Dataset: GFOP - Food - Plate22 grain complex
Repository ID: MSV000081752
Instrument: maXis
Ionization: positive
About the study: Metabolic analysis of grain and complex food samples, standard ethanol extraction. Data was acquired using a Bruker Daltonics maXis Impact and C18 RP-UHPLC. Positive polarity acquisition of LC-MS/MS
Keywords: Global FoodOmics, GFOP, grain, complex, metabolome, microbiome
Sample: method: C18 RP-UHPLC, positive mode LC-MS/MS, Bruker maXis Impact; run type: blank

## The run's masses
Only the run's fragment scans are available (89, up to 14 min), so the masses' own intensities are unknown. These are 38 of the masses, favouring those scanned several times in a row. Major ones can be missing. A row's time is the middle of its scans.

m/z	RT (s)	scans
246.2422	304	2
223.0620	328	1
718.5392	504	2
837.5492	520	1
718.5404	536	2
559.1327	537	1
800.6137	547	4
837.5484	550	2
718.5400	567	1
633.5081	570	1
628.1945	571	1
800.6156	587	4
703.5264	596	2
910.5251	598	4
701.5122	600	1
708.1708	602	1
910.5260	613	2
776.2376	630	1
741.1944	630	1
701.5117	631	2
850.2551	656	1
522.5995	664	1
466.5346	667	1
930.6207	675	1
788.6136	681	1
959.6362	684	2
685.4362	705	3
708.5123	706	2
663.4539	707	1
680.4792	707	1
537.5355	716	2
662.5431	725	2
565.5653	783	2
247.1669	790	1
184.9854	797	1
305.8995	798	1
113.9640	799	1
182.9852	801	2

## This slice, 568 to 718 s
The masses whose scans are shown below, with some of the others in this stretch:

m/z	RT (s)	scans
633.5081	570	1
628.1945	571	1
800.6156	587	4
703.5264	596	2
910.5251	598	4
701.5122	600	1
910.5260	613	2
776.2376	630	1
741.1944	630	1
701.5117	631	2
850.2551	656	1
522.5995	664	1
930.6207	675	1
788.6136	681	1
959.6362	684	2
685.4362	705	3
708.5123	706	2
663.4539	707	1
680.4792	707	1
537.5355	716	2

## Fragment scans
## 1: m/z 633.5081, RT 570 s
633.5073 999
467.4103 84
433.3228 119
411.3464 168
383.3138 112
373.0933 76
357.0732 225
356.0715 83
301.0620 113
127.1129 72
The ion is C37H70NaO6+.

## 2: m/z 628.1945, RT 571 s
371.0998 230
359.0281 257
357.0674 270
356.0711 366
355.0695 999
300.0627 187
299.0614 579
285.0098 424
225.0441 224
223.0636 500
Reads as siloxane background ion. Estimated probability 0.95.

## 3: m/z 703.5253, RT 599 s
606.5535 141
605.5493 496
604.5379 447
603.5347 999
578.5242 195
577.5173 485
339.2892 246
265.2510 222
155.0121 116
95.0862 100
Losses from the precursor: H3PO4 to 605.5493. No formula scored well. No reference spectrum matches.

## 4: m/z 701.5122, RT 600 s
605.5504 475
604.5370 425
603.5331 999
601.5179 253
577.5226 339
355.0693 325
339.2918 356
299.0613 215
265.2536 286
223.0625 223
Likely formula C39H73O8P ([M+H]+, ion C39H74O8P+).

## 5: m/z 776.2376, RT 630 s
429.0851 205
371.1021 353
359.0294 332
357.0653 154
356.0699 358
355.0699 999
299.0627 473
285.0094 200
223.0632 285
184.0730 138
Reads as siloxane background ion. Estimated probability 0.95.

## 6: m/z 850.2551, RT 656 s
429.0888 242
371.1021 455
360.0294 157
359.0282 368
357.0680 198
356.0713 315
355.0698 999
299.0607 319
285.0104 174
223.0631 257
Reads as siloxane background ion. Estimated probability 0.95.

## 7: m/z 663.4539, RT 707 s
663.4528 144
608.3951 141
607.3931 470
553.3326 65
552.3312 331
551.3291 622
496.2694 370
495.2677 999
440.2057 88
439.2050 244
[M+H]+, C42H63O4P, CC(C)(C)c1ccc(OP(=O)(Oc2ccc(C(C)(C)C)cc2C(C)(C)C)Oc2ccc(C(C)(C)C)cc2C(C)(C)C)c(C(C)(C)C)c1, Tris(2,4-di-tert-butylphenyl)phosphate [level 2].
Assigned peaks:
- m/z 439.2050 C26H32O4P+
- m/z 495.2677 C30H40O4P+
- m/z 551.3291 C34H48O4P+
- m/z 607.3931 C38H56O4P+
- m/z 663.4528 precursor

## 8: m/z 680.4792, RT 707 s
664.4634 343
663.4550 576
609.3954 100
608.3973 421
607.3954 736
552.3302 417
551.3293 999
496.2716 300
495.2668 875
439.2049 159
Appears at about the same time as scan 7, and the two masses fit one molecule, C42H63O4P, as [M+H]+ there and [M+NH4]+ here. [M+NH4]+ of C42H63O4P, probably Tris(2,4-di-tert-butylphenyl)phosphate, CC(C)(C)c1ccc(OP(=O)(Oc2ccc(C(C)(C)C)cc2C(C)(C)C)Oc2ccc(C(C)(C)C)cc2C(C)(C)C)c(C(C)(C)C)c1. Estimated probability 0.83.
Ranked candidates for C42H63O4P [M+NH4]+:
- 83% Tris(2,4-di-tert-butylphenyl)phosphate, CC(C)(C)c1ccc(OP(=O)(Oc2ccc(C(C)(C)C)cc2C(C)(C)C)Oc2ccc(C(C)(C)C)cc2C(C)(C)C)c(C(C)(C)C)c1
- 17% none of these
Assigned peaks:
- m/z 439.2049 C26H32O4P+
- m/z 495.2668 C30H40O4P+
- m/z 551.3293 C34H48O4P+
- m/z 608.3973 C38H57O4P+•
- m/z 609.3954 C37H56NO4P+•
- m/z 663.4550 C42H64O4P+
- m/z 664.4634 C42H65O4P+•

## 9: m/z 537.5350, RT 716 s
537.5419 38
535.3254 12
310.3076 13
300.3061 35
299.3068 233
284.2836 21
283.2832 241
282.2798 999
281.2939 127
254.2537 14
Tentatively N-[2-(hexadecanoylamino)ethyl]hexadecanamide, CCCCCCCCCCCCCCCC(=O)NCCNC(=O)CCCCCCCCCCCCCCC or a related isomer (C34H68N2O2, [M+H]+). Estimated probability 0.68. Likely class: Fatty Acyls.
Assigned peaks:
- m/z 281.2939 C18H37N2+
- m/z 282.2798 C18H36NO+
- m/z 299.3068 C18H39N2O+
- m/z 537.5419 precursor

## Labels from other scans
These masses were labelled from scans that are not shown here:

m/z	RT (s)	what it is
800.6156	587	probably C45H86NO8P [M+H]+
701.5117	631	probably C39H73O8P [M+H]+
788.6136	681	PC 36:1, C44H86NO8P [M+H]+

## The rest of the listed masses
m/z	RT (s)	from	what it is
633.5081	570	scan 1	probably C37H70NaO6+
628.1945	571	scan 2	probably a siloxane background ion
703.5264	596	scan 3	not assigned
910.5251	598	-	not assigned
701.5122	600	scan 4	probably C39H73O8P [M+H]+
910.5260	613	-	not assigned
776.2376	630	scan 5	probably a siloxane background ion
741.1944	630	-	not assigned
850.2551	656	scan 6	probably a siloxane background ion
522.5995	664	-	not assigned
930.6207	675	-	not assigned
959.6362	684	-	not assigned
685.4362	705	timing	probably [M+Na]+ of the molecule that gives 663.4539 (putatively Tris(2,4-di-tert-butylphenyl)phosphate), usually a lab contaminant
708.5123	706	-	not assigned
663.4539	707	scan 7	putatively Tris(2,4-di-tert-butylphenyl)phosphate, C42H63O4P [M+H]+, usually a lab contaminant
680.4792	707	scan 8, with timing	probably [M+NH4]+ of the molecule that gives 663.4539 (putatively Tris(2,4-di-tert-butylphenyl)phosphate), usually a lab contaminant
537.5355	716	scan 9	tentatively N-[2-(hexadecanoylamino)ethyl]hexadecanamide or an isomer, C34H68N2O2 [M+H]+, usually a lab contaminant

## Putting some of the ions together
- At 707 s, 3 masses probably come from one molecule, putatively Tris(2,4-di-tert-butylphenyl)phosphate (C42H63O4P), usually a lab contaminant: 663.4539 [M+H]+, 685.4362 [M+Na]+ and 680.4792 [M+NH4]+.